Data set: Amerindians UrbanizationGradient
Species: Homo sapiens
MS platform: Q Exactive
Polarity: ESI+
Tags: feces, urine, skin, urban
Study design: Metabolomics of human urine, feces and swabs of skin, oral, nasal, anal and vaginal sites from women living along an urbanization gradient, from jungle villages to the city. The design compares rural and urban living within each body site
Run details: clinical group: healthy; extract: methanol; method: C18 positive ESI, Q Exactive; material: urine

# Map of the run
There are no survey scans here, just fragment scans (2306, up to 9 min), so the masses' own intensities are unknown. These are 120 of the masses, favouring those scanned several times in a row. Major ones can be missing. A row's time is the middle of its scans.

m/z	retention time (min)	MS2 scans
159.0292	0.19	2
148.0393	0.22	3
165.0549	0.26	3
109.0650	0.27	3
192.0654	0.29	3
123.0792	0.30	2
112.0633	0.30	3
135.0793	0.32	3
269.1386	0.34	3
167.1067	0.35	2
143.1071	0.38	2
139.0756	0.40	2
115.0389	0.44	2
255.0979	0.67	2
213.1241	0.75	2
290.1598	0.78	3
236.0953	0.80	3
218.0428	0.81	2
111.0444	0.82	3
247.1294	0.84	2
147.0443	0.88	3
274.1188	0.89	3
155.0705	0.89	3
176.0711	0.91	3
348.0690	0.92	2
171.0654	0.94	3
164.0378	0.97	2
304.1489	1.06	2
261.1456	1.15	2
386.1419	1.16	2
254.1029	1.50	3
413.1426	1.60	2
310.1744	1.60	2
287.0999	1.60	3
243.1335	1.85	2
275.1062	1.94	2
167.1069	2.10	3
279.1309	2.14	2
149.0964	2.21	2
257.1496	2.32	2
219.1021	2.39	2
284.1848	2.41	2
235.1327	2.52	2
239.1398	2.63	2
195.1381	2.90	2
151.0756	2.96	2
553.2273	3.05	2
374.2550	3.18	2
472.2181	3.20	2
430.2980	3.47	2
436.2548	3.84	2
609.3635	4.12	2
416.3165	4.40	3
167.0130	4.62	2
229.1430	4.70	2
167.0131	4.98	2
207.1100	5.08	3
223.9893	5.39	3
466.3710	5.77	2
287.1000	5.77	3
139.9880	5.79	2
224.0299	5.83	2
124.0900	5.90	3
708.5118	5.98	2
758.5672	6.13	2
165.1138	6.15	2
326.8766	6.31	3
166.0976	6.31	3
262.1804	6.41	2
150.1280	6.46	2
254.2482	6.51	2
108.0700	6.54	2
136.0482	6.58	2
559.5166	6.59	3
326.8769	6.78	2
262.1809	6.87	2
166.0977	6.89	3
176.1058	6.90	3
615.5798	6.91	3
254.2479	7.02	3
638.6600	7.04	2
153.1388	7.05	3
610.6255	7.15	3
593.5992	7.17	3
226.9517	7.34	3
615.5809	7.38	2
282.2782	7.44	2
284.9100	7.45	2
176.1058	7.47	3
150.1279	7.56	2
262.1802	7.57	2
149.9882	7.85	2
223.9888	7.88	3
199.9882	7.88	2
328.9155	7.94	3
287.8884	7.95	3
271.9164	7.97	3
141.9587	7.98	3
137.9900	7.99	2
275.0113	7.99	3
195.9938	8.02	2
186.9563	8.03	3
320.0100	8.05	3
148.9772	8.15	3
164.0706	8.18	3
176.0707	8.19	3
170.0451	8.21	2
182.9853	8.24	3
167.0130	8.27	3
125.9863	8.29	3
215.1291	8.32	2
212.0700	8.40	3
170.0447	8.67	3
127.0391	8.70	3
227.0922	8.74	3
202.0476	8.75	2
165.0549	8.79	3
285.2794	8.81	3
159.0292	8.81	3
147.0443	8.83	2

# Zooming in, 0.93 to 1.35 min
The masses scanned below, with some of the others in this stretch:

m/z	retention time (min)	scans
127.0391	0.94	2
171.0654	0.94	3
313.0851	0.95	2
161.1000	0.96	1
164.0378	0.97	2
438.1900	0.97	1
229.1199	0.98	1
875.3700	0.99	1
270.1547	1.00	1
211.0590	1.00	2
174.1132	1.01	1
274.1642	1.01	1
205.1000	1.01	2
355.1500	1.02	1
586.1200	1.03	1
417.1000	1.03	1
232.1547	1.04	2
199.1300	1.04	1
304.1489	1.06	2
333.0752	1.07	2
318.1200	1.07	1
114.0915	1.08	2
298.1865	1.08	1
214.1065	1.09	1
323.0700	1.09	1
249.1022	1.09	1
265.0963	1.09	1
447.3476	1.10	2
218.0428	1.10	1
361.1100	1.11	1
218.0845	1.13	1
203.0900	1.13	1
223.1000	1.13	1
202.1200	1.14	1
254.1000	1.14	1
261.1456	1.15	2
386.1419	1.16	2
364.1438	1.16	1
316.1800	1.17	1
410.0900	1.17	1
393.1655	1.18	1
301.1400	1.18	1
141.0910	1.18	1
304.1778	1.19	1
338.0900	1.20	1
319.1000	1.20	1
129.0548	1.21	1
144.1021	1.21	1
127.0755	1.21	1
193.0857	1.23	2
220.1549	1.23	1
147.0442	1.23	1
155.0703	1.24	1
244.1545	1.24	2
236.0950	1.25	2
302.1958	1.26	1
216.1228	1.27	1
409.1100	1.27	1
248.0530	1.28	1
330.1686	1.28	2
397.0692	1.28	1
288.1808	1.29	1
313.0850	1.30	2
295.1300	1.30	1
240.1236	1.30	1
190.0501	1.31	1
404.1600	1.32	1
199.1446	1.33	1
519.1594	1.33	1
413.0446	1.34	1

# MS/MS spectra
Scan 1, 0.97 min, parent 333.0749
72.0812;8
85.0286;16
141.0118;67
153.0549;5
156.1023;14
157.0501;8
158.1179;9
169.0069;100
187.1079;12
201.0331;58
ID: [M+H]+ of C12H16N2O7S, probably COC(=O)Cc1cn(C2OC(CO)C(O)C2O)c(=S)[nH]c1=O. Estimated probability 0.73. Likely class: Pyrimidine nucleosides.
Candidates, with the chance of each: COC(=O)Cc1cn(C2OC(CO)C(O)C2O)c(=S)[nH]c1=O as [M+H]+: 0.73; COC(=O)CSc1[nH]c(=O)cc[n+]1C1OC(CO)C(O)C1O as [M+H]+: 0.04; other: 0.23
Peak assignments: 201.0331 C7H9N2O3S+; 187.1079 C8H15N2O3+; 169.0069 C6H5N2O2S+; 157.0501 C7H9O4+; 156.1023 C8H14NO2+; 153.0549 C8H9O3+; 141.0118 C5H5N2OS+; 85.0286 C4H5O2+; 72.0812 C4H10N+

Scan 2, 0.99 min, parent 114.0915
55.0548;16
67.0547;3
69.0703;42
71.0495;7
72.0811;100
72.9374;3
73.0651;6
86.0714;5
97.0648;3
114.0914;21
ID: C6H12NO+; most likely C6H11NO as [M+H]+. No structure assigned. Estimated probability 0.76.
Peak assignments: 114.0914 C6H12NO+ (precursor); 73.0651 C4H9O+ loss of C2H3N; 72.0811 C4H10N+ loss of C2H2O; 71.0495 C4H7O+ loss of C2H5N; 69.0703 C5H9+ loss of CH3NO; 55.0548 C4H7+ loss of C2H5NO

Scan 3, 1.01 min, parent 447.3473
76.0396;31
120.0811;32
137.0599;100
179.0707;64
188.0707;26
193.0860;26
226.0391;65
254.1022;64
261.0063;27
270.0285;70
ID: Small ions: 120.0811 C8H10N+, 76.0396 C2H6NO2+. Commonly read as 120.0811 (phenylalanine immonium), though other structures fit.

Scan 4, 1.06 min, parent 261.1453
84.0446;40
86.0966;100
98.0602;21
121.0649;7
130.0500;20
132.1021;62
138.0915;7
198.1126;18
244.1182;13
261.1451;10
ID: Formula C11H20N2O5, ion [M+H]+. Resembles gamma-Glutamylleucine (CC(C)CC(N=C(O)CCC(N)C(=O)O)C(=O)O) but not peak for peak; possibly an isomer. Class: Organic acids and derivatives > Carboxylic acids and derivatives.
Peak assignments: 261.1451 C11H21N2O5+ (precursor); 244.1182 C11H18NO5+ loss of NH3; 198.1126 C10H16NO3+ loss of CH5NO2; 132.1021 C6H14NO2+; 130.0500 C5H8NO3+; 86.0966 C5H12N+; 84.0446 C4H6NO+

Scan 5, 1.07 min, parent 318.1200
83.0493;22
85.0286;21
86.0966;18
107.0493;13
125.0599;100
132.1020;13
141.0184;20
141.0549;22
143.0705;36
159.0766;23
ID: C13H20NO8+; most likely C13H16O8 as [M+NH4]+. No structure assigned. Estimated probability 0.95. Likely class: Organooxygen compounds.
Peak assignments: 143.0705 C7H11O3+; 141.0549 C7H9O3+; 141.0184 C6H5O4+; 125.0599 C7H9O2+; 107.0493 C7H7O+; 85.0286 C4H5O2+; 83.0493 C5H7O+

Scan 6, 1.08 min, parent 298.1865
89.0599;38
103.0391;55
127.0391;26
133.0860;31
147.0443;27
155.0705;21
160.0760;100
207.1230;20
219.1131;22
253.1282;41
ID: Composition C12H28NO7+; not identified further. A better scan would help confirm this. Estimated probability 0.91.
Peak assignments: 253.1282 C10H21O7+ loss of C2H7N; 207.1230 C9H19O5+ loss of C3H9NO2; 160.0760 C10H10NO+; 155.0705 C8H11O3+; 147.0443 C9H7O2+; 133.0860 C6H13O3+; 127.0391 C6H7O3+; 103.0391 C4H7O3+; 89.0599 C4H9O2+

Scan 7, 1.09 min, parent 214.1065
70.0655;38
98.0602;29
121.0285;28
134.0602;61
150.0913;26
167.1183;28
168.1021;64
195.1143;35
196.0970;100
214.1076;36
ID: C10H16NO4+; most likely C10H15NO4 as [M+H]+. No structure assigned. A better scan would help confirm this. Estimated probability 0.71.
Peak assignments: 214.1076 C10H16NO4+ (precursor); 196.0970 C10H14NO3+ loss of H2O; 168.1021 C9H14NO2+ loss of CH2O2; 150.0913 C9H12NO+ loss of CH2O2 + H2O; 134.0602 C8H8NO+; 121.0285 C7H5O2+; 98.0602 C5H8NO+; 70.0655 C4H8N+

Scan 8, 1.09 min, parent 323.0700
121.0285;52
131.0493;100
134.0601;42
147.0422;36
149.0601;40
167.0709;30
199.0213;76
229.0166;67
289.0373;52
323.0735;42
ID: Candidate ion formulas, none certain: C14H15N2O5S+, score 0.39.

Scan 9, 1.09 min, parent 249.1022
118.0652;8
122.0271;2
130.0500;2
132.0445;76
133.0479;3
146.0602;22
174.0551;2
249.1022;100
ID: C16H13N2O+; most likely C16H12N2O as [M+H]+. No structure assigned. Estimated probability 0.94. Likely class: Indoles and derivatives.
Candidates for C16H12N2O [M+H]+, with the chance of each: 2-(1H-indol-3-yl)-1,2-dihydroindol-3-one, O=C1c2ccccc2NC1c1c[nH]c2ccccc12: 0.33; 3-(1H-indol-3-yl)-1,3-dihydroindol-2-one, OC1=Nc2ccccc2C1c1c[nH]c2ccccc12 (in silico): 0.04; 2-(1H-indol-3-ylmethylideneamino)benzaldehyde, O=Cc1ccccc1N=Cc1c[nH]c2ccccc12: 0.04; other: 0.59
Peak assignments: 249.1022 C16H13N2O+ (precursor); 146.0602 C9H8NO+; 132.0445 C8H6NO+; 118.0652 C8H8N+

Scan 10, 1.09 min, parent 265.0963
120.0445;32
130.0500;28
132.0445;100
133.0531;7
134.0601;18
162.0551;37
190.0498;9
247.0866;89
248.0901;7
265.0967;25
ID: C16H13N2O2+; most likely C16H12N2O2 as [M+H]+. No structure assigned. Estimated probability 0.99.
Candidates for C16H12N2O2 [M+H]+, with the chance of each: 2-(3-oxo-1,2-dihydroindol-2-yl)-1,2-dihydroindol-3-one, O=C1c2ccccc2NC1C1Nc2ccccc2C1=O: 0.11; 1-(3-oxo-1,2-dihydroindol-2-yl)-2H-indol-3-one, O=C1CN(C2Nc3ccccc3C2=O)c2ccccc21: 0.03; other: 0.86
Peak assignments: 265.0967 C16H13N2O2+ (precursor); 247.0866 C16H11N2O+ loss of H2O; 162.0551 C9H8NO2+; 134.0601 C8H8NO+; 132.0445 C8H6NO+; 120.0445 C7H6NO+

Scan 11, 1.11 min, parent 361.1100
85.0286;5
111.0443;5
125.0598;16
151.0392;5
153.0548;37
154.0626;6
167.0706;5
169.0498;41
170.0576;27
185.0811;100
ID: Small ions: 153.0548 C8H9O3+, 125.0598 C7H9O2+, 111.0443 C6H7O2+, 85.0286 C4H5O2+. Candidate ion formulas, none certain: C11H25N2O7S2+, score 0.29.

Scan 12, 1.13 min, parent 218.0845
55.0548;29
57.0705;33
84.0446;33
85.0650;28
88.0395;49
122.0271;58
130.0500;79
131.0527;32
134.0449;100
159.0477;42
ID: Tentative composition C9H16NO3S+. Estimated probability 0.74. Likely class: Carboxylic acids and derivatives.
Peak assignments: 159.0477 C7H11O2S+ loss of C2H5NO; 130.0500 C5H8NO3+ loss of C4H8S; 122.0271 C3H8NO2S+ loss of C6H8O; 88.0395 C3H6NO2+; 85.0650 C5H9O+; 84.0446 C4H6NO+; 57.0705 C4H9+; 55.0548 C4H7+

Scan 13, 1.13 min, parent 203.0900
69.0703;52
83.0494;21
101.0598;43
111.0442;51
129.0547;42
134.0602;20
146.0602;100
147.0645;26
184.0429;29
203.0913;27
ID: Small ions: 111.0442 C6H7O2+, 101.0598 C5H9O2+, 83.0494 C5H7O+, 69.0703 C5H9+.

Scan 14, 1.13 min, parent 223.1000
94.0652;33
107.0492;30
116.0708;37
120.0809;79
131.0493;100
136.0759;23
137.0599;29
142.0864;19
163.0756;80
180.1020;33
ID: Small ions: 120.0809 C8H10N+, 94.0652 C6H8N+. Commonly read as 120.0809 (phenylalanine immonium), though other structures fit.

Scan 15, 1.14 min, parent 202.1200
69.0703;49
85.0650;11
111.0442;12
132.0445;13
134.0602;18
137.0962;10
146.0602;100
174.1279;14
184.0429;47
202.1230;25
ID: C13H16NO+; most likely C13H15NO as [M+H]+. No structure assigned. Estimated probability 0.76.
Peak assignments: 202.1230 C13H16NO+ (precursor); 174.1279 C12H16N+ loss of CO; 146.0602 C9H8NO+ loss of C4H8; 137.0962 C9H13O+ loss of C4H3N; 134.0602 C8H8NO+ loss of C5H8; 132.0445 C8H6NO+ loss of C5H10; 85.0650 C5H9O+; 69.0703 C5H9+

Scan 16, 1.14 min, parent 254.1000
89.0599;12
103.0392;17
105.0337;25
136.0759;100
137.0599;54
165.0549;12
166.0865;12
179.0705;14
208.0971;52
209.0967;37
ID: C12H16NO5+; most likely C12H15NO5 as [M+H]+. No structure assigned. Estimated probability 0.71.
Peak assignments: 208.0971 C11H14NO3+ loss of CH2O2; 179.0705 C10H11O3+ loss of C2H5NO2; 166.0865 C9H12NO2+ loss of C3H4O3; 165.0549 C9H9O3+ loss of C3H7NO2; 137.0599 C8H9O2+; 136.0759 C8H10NO+; 105.0337 C7H5O+; 103.0392 C4H7O3+; 89.0599 C4H9O2+

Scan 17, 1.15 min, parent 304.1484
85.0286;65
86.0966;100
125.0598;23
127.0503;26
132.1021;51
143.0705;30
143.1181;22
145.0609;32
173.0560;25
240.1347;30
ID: Small ions: 143.1181 C7H15N2O+, 132.1021 C6H14NO2+, 127.0503 C5H7N2O2+, 86.0966 C5H12N+, 85.0286 C4H5O2+. Commonly read as 86.0966 (leucine or isoleucine immonium), though other structures fit.

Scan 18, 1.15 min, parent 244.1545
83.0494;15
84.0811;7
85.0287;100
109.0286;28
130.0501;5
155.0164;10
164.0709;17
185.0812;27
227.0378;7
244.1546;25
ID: acylcarnitine; CAR 5:1; C12H21NO4; [M+H]+.
Peak assignments: 244.1546 C12H22NO4+ (precursor); 185.0812 C9H13O4+ loss of C3H9N; 164.0709 C9H10NO2+; 130.0501 C5H8NO3+; 109.0286 C6H5O2+; 85.0287 C4H5O2+; 84.0811 C5H10N+; 83.0494 C5H7O+

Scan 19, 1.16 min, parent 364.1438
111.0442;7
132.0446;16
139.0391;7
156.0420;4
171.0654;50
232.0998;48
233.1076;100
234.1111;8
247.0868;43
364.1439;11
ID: Small ions: 139.0391 C7H7O3+, 111.0442 C6H7O2+. Candidate ion formulas, none certain: C15H26NO7S+, score 0.38.

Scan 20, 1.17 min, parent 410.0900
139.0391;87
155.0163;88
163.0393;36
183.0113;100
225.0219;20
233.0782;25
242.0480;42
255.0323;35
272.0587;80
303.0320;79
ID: C18H20NO8S+; most likely C18H19NO8S as [M+H]+. No structure assigned. Estimated probability 0.96.
Peak assignments: 303.0320 C15H11O5S+; 272.0587 C11H14NO5S+; 255.0323 C11H11O5S+; 242.0480 C10H12NO4S+; 225.0219 C10H9O4S+; 183.0113 C8H7O3S+; 163.0393 C9H7O3+; 155.0163 C7H7O2S+; 139.0391 C7H7O3+

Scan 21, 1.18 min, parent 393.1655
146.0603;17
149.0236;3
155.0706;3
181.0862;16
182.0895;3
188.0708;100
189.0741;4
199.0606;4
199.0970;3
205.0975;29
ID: Candidate ion formulas, none certain: C19H25N2O7+, score 0.63. If right, neutral C19H24N2O7, [M+H]+. If C19H25N2O7+: fragment formulas: 205.0975 C11H13N2O2+, 188.0708 C11H10NO2+, 181.0862 C10H13O3+, 146.0603 C9H8NO+.

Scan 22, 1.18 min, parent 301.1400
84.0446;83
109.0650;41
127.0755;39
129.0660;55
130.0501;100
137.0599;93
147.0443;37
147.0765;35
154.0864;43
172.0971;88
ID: C13H21N2O6+; most likely C13H20N2O6 as [M+H]+. No structure assigned. Estimated probability 0.93. Likely class: Carboxylic acids and derivatives.
Peak assignments: 172.0971 C8H14NO3+; 154.0864 C8H12NO2+; 147.0765 C5H11N2O3+; 147.0443 C9H7O2+; 137.0599 C8H9O2+; 130.0501 C5H8NO3+; 129.0660 C5H9N2O2+; 127.0755 C7H11O2+; 109.0650 C7H9O+; 84.0446 C4H6NO+

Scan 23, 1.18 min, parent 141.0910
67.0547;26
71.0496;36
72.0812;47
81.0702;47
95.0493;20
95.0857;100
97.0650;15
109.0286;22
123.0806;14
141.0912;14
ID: Composition C8H13O2+; not identified further. Estimated probability 1.00.
Peak assignments: 141.0912 C8H13O2+ (precursor); 123.0806 C8H11O+ loss of H2O; 97.0650 C6H9O+ loss of C2H4O; 95.0857 C7H11+ loss of CH2O2; 95.0493 C6H7O+ loss of C2H6O; 81.0702 C6H9+ loss of C2H4O2; 71.0496 C4H7O+ loss of C4H6O; 67.0547 C5H7+ loss of C3H6O2

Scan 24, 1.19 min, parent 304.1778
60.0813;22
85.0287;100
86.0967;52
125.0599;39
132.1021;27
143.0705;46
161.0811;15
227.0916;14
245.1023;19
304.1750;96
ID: Tentatively the lipid CAR 7:1;O2 (C14H25NO6, [M+H]+). Estimated probability 0.67.
Peak assignments: 304.1750 C14H26NO6+ (precursor); 245.1023 C11H17O6+ loss of C3H9N; 227.0916 C11H15O5+; 161.0811 C7H13O4+; 143.0705 C7H11O3+; 132.1021 C6H14NO2+; 125.0599 C7H9O2+; 86.0967 C5H12N+; 85.0287 C4H5O2+; 60.0813 C3H10N+

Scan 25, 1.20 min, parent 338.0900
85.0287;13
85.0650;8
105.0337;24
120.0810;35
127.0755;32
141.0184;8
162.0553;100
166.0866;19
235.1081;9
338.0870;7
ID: Tentative composition C15H16NO8+. Estimated probability 0.73.
Peak assignments: 338.0870 C15H16NO8+ (precursor); 166.0866 C9H12NO2+; 162.0553 C9H8NO2+; 141.0184 C6H5O4+; 127.0755 C7H11O2+; 120.0810 C8H10N+; 105.0337 C7H5O+; 85.0650 C5H9O+; 85.0287 C4H5O2+

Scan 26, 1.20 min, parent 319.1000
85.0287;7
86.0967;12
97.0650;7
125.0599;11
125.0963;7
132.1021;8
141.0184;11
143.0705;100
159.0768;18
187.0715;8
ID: Small ions: 159.0768 C6H11N2O3+, 143.0705 C7H11O3+, 132.1021 C6H14NO2+, 125.0963 C8H13O+, 125.0599 C7H9O2+, 97.0650 C6H9O+, 86.0967 C5H12N+, 85.0287 C4H5O2+. Candidate ion formulas, none certain: C9H15N6O7+, score 0.15.

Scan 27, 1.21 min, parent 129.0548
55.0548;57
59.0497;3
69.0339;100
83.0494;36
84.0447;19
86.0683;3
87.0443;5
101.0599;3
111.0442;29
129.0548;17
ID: Composition C6H9O3+; not identified further. Estimated probability 1.00.
Peak assignments: 129.0548 C6H9O3+ (precursor); 111.0442 C6H7O2+ loss of H2O; 87.0443 C4H7O2+ loss of C2H2O; 83.0494 C5H7O+ loss of CH2O2; 69.0339 C4H5O+ loss of C2H4O2; 55.0548 C4H7+ loss of C2H2O3

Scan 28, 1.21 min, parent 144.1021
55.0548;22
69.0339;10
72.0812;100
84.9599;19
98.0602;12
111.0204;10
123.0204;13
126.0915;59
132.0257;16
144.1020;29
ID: Composition C7H14NO2+; not identified further. Estimated probability 0.98.
Peak assignments: 144.1020 C7H14NO2+ (precursor); 126.0915 C7H12NO+ loss of H2O; 98.0602 C5H8NO+ loss of C2H6O; 72.0812 C4H10N+ loss of C3H4O2; 69.0339 C4H5O+ loss of C3H9NO; 55.0548 C4H7+ loss of C3H7NO2

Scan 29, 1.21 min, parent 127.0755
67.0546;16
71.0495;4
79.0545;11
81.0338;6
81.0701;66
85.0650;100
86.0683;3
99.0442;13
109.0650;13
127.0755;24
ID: Composition C7H11O2+; not identified further. Estimated probability 1.00.
Peak assignments: 127.0755 C7H11O2+ (precursor); 109.0650 C7H9O+ loss of H2O; 99.0442 C5H7O2+ loss of C2H4; 85.0650 C5H9O+ loss of C2H2O; 81.0701 C6H9+ loss of CH2O2; 81.0338 C5H5O+ loss of C2H6O; 79.0545 C6H7+ loss of CH4O2; 67.0546 C5H7+ loss of C2H4O2

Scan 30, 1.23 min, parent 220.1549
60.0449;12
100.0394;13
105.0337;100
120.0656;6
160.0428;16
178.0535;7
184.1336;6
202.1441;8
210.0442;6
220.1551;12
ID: C10H22NO4+; most likely C10H21NO4 as [M+H]+. No structure assigned. Estimated probability 0.81.
Peak assignments: 220.1551 C10H22NO4+ (precursor); 202.1441 C10H20NO3+ loss of H2O; 184.1336 C10H18NO2+ loss of 2 H2O; 120.0656 C4H10NO3+; 105.0337 C7H5O+; 100.0394 C4H6NO2+; 60.0449 C2H6NO+

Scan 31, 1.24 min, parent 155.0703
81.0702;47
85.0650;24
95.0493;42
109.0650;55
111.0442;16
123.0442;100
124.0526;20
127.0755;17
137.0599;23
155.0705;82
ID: Composition C8H11O3+; not identified further. Estimated probability 1.00.
Peak assignments: 155.0705 C8H11O3+ (precursor); 137.0599 C8H9O2+ loss of H2O; 127.0755 C7H11O2+ loss of CO; 124.0526 C7H8O2+•; 123.0442 C7H7O2+ loss of CH4O; 111.0442 C6H7O2+ loss of C2H4O; 109.0650 C7H9O+ loss of CH2O2; 95.0493 C6H7O+ loss of C2H4O2; 85.0650 C5H9O+ loss of C3H2O2; 81.0702 C6H9+ loss of C2H2O3

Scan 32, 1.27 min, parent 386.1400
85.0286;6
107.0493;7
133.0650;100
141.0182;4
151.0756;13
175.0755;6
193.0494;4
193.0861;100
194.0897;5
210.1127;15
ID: Small ions: 107.0493 C7H7O+, 85.0286 C4H5O2+. Candidate ion formulas, none certain: C21H21FNO5+, score 0.30.

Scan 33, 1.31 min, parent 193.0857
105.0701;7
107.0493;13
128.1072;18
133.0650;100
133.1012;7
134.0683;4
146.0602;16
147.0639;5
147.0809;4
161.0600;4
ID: Composition C11H13O3+; not identified further. Estimated probability 1.00.
Peak assignments: 133.0650 C9H9O+ loss of C2H4O2; 107.0493 C7H7O+ loss of C4H6O2; 105.0701 C8H9+ loss of C3H4O3

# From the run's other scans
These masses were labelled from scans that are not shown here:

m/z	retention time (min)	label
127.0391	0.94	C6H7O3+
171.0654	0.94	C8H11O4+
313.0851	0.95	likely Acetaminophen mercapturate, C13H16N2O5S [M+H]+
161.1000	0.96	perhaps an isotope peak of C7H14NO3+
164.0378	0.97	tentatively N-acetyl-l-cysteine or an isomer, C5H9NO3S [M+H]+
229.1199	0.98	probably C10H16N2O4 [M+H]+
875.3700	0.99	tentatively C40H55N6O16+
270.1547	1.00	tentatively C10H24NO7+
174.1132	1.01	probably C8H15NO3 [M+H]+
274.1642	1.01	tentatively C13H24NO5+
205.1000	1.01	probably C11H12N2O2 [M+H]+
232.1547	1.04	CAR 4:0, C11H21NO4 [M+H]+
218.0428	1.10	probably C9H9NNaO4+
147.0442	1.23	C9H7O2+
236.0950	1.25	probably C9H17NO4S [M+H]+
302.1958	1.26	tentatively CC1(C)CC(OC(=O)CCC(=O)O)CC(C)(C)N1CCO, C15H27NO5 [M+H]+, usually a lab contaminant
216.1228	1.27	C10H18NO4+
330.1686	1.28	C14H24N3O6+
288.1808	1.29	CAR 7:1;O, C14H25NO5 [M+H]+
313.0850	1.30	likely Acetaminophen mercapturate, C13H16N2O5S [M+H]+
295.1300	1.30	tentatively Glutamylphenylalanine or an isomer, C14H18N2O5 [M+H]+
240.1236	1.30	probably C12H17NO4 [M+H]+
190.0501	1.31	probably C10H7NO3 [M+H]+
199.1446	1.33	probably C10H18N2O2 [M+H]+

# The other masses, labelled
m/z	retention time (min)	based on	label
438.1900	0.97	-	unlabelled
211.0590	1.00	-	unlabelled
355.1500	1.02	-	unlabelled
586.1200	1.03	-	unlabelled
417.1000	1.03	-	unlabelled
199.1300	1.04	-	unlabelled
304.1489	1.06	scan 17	unlabelled
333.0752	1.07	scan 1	likely COC(=O)Cc1cn(C2OC(CO)C(O)C2O)c(=S)[nH]c1=O, C12H16N2O7S [M+H]+
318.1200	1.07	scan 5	probably C13H16O8 [M+NH4]+
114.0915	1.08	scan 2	probably C6H11NO [M+H]+
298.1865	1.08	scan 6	probably C12H28NO7+
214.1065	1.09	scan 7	probably C10H15NO4 [M+H]+
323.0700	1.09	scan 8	unlabelled
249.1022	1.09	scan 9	probably C16H12N2O [M+H]+
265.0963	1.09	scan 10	probably C16H12N2O2 [M+H]+
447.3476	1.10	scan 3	unlabelled
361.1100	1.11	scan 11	unlabelled
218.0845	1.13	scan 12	tentatively C9H16NO3S+
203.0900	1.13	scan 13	unlabelled
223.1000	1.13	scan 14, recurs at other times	unlabelled (perhaps background, or a peak's tail)
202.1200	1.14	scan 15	probably C13H15NO [M+H]+
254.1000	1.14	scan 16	probably C12H15NO5 [M+H]+
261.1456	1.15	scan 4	tentatively gamma-Glutamylleucine or an isomer, C11H20N2O5 [M+H]+
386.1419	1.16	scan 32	unlabelled
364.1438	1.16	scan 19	unlabelled
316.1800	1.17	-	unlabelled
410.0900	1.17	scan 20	probably C18H19NO8S [M+H]+
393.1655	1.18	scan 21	unlabelled
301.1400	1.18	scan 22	probably C13H20N2O6 [M+H]+
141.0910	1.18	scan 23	C8H13O2+
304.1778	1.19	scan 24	tentatively CAR 7:1;O2, C14H25NO6 [M+H]+
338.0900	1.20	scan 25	tentatively C15H16NO8+
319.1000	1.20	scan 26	unlabelled
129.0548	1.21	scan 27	C6H9O3+
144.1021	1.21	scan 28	C7H14NO2+
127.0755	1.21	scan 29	C7H11O2+
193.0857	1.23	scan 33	C11H13O3+
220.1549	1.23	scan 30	probably C10H21NO4 [M+H]+
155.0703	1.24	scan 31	C8H11O3+
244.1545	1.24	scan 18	CAR 5:1, C12H21NO4 [M+H]+
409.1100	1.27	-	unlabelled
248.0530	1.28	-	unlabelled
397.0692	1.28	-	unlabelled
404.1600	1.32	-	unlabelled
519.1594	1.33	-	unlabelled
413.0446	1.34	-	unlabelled